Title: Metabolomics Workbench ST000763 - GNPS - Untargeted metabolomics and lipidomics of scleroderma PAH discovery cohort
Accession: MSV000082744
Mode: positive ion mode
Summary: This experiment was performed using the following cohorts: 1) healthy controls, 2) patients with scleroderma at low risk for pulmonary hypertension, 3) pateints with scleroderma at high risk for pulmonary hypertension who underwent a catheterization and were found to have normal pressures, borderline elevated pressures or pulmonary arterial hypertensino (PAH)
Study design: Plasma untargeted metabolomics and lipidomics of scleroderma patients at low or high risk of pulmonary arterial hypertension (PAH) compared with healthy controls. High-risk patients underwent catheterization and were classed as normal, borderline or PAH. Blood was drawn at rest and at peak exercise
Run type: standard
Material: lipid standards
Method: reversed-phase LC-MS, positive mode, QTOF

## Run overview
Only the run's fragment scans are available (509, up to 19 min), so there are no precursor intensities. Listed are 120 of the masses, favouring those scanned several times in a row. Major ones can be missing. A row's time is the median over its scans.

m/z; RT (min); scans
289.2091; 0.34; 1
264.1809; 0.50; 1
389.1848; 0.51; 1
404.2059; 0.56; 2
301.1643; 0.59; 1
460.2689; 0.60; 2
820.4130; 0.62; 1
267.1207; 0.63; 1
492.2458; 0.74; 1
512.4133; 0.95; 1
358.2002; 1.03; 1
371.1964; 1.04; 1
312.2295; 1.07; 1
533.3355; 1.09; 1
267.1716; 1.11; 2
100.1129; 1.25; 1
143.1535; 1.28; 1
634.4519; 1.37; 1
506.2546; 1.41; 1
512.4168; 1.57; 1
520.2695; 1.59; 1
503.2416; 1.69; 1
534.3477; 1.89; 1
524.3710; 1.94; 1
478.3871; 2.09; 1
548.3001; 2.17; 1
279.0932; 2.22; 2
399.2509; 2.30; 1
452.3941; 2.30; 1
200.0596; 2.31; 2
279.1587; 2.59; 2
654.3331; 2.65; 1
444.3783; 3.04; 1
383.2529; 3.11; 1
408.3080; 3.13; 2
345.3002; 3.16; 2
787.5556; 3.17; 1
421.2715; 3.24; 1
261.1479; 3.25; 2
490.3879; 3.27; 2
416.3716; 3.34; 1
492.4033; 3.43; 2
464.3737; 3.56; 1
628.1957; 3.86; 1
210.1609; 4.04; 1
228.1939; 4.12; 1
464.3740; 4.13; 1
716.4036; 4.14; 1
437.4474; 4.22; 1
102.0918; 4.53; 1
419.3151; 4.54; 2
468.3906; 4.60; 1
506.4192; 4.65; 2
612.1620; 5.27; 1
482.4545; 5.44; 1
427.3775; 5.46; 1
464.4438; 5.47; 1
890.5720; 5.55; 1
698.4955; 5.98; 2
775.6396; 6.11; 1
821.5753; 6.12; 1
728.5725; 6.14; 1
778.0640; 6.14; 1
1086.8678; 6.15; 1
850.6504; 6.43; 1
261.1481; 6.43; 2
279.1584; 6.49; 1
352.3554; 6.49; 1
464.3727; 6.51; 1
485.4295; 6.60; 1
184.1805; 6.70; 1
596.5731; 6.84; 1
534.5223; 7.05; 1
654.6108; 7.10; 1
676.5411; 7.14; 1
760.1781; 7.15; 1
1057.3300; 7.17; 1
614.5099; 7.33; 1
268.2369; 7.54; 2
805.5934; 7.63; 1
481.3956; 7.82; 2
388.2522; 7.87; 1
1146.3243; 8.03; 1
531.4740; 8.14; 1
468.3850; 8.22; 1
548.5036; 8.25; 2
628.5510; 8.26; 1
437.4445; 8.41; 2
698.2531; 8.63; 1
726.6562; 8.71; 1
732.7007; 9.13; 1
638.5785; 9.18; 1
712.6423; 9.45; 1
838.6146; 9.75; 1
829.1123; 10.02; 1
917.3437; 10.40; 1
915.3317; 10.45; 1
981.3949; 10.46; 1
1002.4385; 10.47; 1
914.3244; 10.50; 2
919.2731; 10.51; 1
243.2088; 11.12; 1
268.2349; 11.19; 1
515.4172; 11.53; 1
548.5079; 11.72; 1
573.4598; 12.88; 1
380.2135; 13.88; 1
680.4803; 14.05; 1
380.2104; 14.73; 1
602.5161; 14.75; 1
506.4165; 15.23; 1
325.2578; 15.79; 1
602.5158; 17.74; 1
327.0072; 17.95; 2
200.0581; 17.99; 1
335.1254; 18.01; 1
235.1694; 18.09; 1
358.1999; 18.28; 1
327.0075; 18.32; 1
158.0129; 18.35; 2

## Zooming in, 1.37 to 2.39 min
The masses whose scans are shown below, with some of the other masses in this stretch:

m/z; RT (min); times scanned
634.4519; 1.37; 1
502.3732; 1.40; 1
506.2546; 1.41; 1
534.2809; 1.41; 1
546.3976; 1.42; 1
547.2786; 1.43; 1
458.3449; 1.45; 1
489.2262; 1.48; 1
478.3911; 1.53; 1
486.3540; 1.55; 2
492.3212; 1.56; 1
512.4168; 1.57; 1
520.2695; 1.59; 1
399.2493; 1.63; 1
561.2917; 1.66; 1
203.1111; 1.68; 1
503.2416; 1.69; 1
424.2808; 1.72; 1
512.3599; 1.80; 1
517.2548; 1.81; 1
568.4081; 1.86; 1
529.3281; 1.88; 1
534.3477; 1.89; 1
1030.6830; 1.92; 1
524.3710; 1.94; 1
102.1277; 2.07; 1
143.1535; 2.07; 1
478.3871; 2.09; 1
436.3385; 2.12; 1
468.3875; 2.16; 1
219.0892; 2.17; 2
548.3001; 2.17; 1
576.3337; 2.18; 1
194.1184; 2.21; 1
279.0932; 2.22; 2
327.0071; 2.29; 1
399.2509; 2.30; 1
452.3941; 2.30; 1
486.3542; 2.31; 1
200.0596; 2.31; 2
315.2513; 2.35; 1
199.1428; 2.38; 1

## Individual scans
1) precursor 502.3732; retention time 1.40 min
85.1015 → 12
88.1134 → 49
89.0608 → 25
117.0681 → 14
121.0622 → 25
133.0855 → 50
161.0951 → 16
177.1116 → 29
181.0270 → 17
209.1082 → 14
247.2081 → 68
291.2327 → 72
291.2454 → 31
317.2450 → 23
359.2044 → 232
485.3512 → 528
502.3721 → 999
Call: C27H52NO7+; most likely C27H48O7 as [M+NH4]+. No structure assigned. Estimated probability 0.88.
Ranked candidates for C27H48O7 [M+NH4]+: 13% CCCCCCC(C)(C)c1ccc(OCCOCCOCCOCCOCCOCCO)cc1 | 12% CCCCCCCCCc1ccc(OCCOCCOCCOCCOCCOCCO)cc1 | 75% something else
Peak assignments: 359.2044 C18H31O7+ | 485.3512 C27H49O7+ (loss of NH3) | 502.3721 C27H52NO7+ (precursor)

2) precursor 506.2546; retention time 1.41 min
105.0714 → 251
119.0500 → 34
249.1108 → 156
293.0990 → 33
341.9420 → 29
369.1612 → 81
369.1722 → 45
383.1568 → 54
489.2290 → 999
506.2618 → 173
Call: Ion formula probably C30H36NO6+. Estimated probability 0.57.
Peak assignments: 249.1108 C14H17O4+ | 369.1722 C22H25O5+ | 489.2290 C30H33O6+ (loss of NH3)

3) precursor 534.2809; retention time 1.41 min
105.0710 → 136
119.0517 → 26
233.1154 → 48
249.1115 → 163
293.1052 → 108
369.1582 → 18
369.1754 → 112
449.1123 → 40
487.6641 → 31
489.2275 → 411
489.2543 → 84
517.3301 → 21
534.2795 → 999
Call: Losses from the precursor: C2H7N to 489.2275. Low-mass fragments fit 105.0710 C8H9+. No formula scored well. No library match.

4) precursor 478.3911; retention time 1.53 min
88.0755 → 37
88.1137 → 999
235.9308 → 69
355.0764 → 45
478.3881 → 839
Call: Ion formula C29H52NO4+; adduct and structure open. A better scan would help confirm this.

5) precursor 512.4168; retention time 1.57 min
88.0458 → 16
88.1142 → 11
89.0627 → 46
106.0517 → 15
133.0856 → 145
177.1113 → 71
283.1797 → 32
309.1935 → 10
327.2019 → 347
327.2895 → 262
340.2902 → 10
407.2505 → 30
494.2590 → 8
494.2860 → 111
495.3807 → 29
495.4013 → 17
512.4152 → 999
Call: Tentatively Dodecylheptaglycol, CCCCCCCCCCCCOCCOCCOCCOCCOCCOCCOCCO or a related isomer (C26H54O8, [M+NH4]+). Estimated probability 0.54. Class: Organooxygen compounds.
Peak assignments: 133.0856 C6H13O3+ | 177.1113 C8H17O4+ | 327.2019 C14H31O8+ | 512.4152 C26H58NO8+ (precursor)

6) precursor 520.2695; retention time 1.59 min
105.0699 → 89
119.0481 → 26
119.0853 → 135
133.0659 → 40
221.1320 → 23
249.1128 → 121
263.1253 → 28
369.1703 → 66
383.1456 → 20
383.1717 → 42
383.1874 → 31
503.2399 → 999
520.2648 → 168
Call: Ion formula probably C31H38NO6+. Estimated probability 0.58.
Peak assignments: 105.0699 C8H9+ | 119.0853 C9H11+ | 249.1128 C14H17O4+ | 369.1703 C22H25O5+ | 503.2399 C31H35O6+ (loss of NH3) | 520.2648 C31H38NO6+ (precursor)

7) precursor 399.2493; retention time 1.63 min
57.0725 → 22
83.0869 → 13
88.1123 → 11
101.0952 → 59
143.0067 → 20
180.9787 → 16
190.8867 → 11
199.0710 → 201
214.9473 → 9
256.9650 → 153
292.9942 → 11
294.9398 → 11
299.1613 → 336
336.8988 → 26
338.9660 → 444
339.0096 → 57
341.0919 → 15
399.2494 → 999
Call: Ion formula probably C18H40O7P+.

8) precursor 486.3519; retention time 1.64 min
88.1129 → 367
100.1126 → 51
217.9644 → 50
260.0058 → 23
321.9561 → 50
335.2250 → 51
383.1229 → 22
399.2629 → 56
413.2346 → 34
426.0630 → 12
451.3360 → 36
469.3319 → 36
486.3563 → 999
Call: Ion formula probably C28H49NNaO4+. This ion alone may not settle the call. Estimated probability 0.74.
Peak assignments: 88.1129 C5H14N+ | 100.1126 C6H14N+ | 469.3319 C28H46NaO4+ (loss of NH3) | 486.3563 C28H49NNaO4+ (precursor)

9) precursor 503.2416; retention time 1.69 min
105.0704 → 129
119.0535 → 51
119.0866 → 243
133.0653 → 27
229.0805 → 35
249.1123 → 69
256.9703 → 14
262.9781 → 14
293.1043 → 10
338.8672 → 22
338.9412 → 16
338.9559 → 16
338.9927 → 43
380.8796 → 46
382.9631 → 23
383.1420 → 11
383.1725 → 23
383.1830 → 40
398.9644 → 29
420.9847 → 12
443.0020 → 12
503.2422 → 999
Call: Low-mass fragments fit 119.0866 C9H11+, 105.0704 C8H9+. No formula scored well. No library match.

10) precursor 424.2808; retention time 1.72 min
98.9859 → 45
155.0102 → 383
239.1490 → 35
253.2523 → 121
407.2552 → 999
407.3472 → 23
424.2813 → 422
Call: Losses from the precursor: NH3 to 407.2552. Tentative formulas, best first: C20H43NO6P+ 0.35. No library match.

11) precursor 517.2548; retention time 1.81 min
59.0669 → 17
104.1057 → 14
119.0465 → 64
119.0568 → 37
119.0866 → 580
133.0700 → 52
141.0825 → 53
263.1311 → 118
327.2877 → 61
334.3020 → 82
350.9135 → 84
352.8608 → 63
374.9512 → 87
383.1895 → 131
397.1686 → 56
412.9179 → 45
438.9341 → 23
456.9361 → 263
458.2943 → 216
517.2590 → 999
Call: Ion formula probably C30H38NaO6+. This ion alone may not settle the call.

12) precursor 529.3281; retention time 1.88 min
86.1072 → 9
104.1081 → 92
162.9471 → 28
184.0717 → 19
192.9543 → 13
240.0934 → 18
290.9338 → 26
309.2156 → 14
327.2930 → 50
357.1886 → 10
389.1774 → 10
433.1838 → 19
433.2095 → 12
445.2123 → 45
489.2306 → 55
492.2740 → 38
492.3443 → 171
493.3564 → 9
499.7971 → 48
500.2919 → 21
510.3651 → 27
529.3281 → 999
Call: Ion formula probably C26H51NaO7P+. This ion alone may not settle the call.

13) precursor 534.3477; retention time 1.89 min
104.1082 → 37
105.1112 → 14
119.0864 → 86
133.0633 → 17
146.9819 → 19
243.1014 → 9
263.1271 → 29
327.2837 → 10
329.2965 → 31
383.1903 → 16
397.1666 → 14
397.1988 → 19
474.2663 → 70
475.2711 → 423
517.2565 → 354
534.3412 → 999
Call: Low-mass fragments fit 119.0864 C9H11+, 104.1082 C5H14NO+. No formula scored well. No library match.

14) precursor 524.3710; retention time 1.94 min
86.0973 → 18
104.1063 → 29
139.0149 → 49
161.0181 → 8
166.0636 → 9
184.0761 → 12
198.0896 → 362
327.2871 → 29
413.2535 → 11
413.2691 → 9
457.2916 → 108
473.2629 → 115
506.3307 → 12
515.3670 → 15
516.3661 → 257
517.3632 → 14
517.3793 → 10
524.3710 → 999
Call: Ion formula C26H55NO7P+; adduct and structure open. A better scan would help confirm this.

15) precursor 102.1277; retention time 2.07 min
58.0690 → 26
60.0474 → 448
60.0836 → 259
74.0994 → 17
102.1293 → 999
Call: Ion formula probably C6H16N+.

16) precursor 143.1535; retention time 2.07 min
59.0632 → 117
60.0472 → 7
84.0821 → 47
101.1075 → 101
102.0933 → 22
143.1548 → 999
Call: C8H19N2+; most likely C8H18N2 as [M+H]+. No structure assigned. Estimated probability 0.87. Class: Organonitrogen compounds.
Ranked candidates for C8H18N2 [M+H]+: 6% N,N'-di(propan-2-yl)ethene-1,2-diamine, CC(C)NC=CNC(C)C | 6% N,N'-di(propan-2-yl)ethanimidamide, CC(=NC(C)C)NC(C)C | 88% something else
Peak assignments: 84.0821 C5H10N+ (loss of C3H9N) | 101.1075 C5H13N2+ (loss of C3H6) | 143.1548 C8H19N2+ (precursor)

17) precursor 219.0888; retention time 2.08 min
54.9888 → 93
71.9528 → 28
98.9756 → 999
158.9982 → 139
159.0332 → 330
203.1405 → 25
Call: Reads as metal adduct ion. Estimated probability 0.71.

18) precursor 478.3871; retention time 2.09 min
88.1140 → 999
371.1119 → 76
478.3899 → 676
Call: Ion formula C29H52NO4+; adduct and structure open. A better scan would help confirm this.

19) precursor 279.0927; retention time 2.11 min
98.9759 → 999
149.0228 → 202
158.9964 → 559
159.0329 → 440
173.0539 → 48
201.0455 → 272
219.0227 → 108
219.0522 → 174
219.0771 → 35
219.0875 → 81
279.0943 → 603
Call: Ion formula C18H16OP+; adduct and structure open. Much of the strong signal is not assigned to this ion.

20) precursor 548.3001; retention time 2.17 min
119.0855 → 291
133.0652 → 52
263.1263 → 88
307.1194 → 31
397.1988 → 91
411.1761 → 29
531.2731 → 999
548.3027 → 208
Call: C33H42NO6+; most likely C33H38O6 as [M+NH4]+. No structure assigned. Estimated probability 0.90.
Peak assignments: 119.0855 C9H11+ | 133.0652 C9H9O+ | 263.1263 C15H19O4+ | 397.1988 C24H29O5+ | 531.2731 C33H39O6+ (loss of NH3) | 548.3027 C33H42NO6+ (precursor)

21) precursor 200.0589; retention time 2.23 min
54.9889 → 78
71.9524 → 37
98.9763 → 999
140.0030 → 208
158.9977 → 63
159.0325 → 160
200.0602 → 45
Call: Likely calcium adduct ion: CaC7H14NO3+. Estimated probability 0.58.

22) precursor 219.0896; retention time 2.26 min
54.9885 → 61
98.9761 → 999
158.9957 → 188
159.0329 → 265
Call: Reads as metal adduct ion. Estimated probability 0.71.

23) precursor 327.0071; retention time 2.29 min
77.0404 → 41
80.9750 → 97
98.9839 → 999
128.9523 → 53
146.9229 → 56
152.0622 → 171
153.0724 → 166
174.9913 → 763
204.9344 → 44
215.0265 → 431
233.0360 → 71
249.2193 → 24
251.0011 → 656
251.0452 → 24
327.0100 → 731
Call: C9H19Cl3O4P+; most likely C9H18Cl3O4P as [M+H]+. No structure assigned. Estimated probability 0.87. Class: Organic phosphoric acids and derivatives.
Ranked candidates for C9H18Cl3O4P [M+H]+: 15% Tris(1-chloro-2-propyl)phosphate, CC(CCl)OP(=O)(OC(C)CCl)OC(C)CCl | 3% Tris(3-chloropropyl) phosphate, O=P(OCCCCl)(OCCCCl)OCCCCl | 82% something else

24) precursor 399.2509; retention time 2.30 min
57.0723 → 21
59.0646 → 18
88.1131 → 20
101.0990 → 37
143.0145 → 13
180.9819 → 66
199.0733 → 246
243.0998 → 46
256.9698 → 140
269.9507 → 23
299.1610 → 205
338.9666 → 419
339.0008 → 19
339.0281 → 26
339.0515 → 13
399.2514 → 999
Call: [M+H]+ of C18H39O7P, probably Tri(butoxyethyl)phosphate, CCCCOCCOP(=O)(OCCOCCCC)OCCOCCCC.

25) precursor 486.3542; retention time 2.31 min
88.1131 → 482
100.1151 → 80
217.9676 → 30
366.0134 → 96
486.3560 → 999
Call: Ion formula probably C28H49NNaO4+. This ion alone may not settle the call. Estimated probability 0.71.
Peak assignments: 88.1131 C5H14N+ | 486.3560 C28H49NNaO4+ (precursor)

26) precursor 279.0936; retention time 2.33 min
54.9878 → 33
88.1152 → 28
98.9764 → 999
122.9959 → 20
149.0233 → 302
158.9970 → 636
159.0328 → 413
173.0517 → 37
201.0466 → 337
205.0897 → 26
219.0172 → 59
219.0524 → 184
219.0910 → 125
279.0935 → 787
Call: Ion formula C18H16OP+; adduct and structure open. Much of the strong signal is not assigned to this ion.

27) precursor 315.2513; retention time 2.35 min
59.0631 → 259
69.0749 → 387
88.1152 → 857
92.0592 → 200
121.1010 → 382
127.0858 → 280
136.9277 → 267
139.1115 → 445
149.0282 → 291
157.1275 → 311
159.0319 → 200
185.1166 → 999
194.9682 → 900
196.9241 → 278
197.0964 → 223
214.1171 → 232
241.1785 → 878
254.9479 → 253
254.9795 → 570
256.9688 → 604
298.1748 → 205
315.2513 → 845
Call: Tentatively Dibutyl sebacate, CCCCOC(=O)CCCCCCCCC(=O)OCCCC (C18H34O4, [M+H]+).

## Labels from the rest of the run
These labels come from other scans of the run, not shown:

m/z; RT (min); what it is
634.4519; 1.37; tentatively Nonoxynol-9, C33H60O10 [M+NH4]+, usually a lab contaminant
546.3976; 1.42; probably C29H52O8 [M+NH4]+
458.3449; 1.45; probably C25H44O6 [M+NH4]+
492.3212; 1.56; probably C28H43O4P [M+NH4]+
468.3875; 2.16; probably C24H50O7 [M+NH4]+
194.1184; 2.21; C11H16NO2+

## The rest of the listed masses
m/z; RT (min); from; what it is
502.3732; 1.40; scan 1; probably C27H48O7 [M+NH4]+
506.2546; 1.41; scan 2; tentatively C30H36NO6+
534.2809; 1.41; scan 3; unlabelled
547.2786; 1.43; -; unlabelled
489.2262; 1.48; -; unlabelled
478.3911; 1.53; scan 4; probably C29H52NO4+
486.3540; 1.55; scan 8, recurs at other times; tentatively C28H49NNaO4+ (perhaps background, or a peak's tail)
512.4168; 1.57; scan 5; tentatively Dodecylheptaglycol or an isomer, C26H54O8 [M+NH4]+, usually a lab contaminant
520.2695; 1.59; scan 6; tentatively C31H38NO6+
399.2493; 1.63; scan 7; tentatively C18H40O7P+
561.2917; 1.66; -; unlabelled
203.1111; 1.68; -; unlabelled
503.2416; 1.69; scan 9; unlabelled
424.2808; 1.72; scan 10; unlabelled
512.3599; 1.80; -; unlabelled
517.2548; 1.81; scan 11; tentatively C30H38NaO6+
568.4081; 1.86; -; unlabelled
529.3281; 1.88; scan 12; tentatively C26H51NaO7P+
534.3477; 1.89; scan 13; unlabelled
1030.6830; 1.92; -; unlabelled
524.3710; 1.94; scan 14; probably C26H55NO7P+
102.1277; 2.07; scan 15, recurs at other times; tentatively C6H16N+ (perhaps background, or a peak's tail)
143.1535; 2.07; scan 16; probably C8H18N2 [M+H]+
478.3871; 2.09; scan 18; probably C29H52NO4+
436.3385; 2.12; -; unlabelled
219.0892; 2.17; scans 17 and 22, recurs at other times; probably a metal adduct ion (perhaps background, or a peak's tail)
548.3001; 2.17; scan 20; probably C33H38O6 [M+NH4]+
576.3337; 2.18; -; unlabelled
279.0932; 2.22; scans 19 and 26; probably C18H16OP+ (the spectrum may be mixed)
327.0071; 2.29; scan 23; probably C9H18Cl3O4P [M+H]+
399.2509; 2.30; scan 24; likely Tri(butoxyethyl)phosphate, C18H39O7P [M+H]+, usually a lab contaminant
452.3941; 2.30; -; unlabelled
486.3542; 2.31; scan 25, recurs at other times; tentatively C28H49NNaO4+ (perhaps background, or a peak's tail)
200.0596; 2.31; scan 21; probably a calcium adduct ion
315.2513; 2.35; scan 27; tentatively Dibutyl sebacate, C18H34O4 [M+H]+, usually a lab contaminant
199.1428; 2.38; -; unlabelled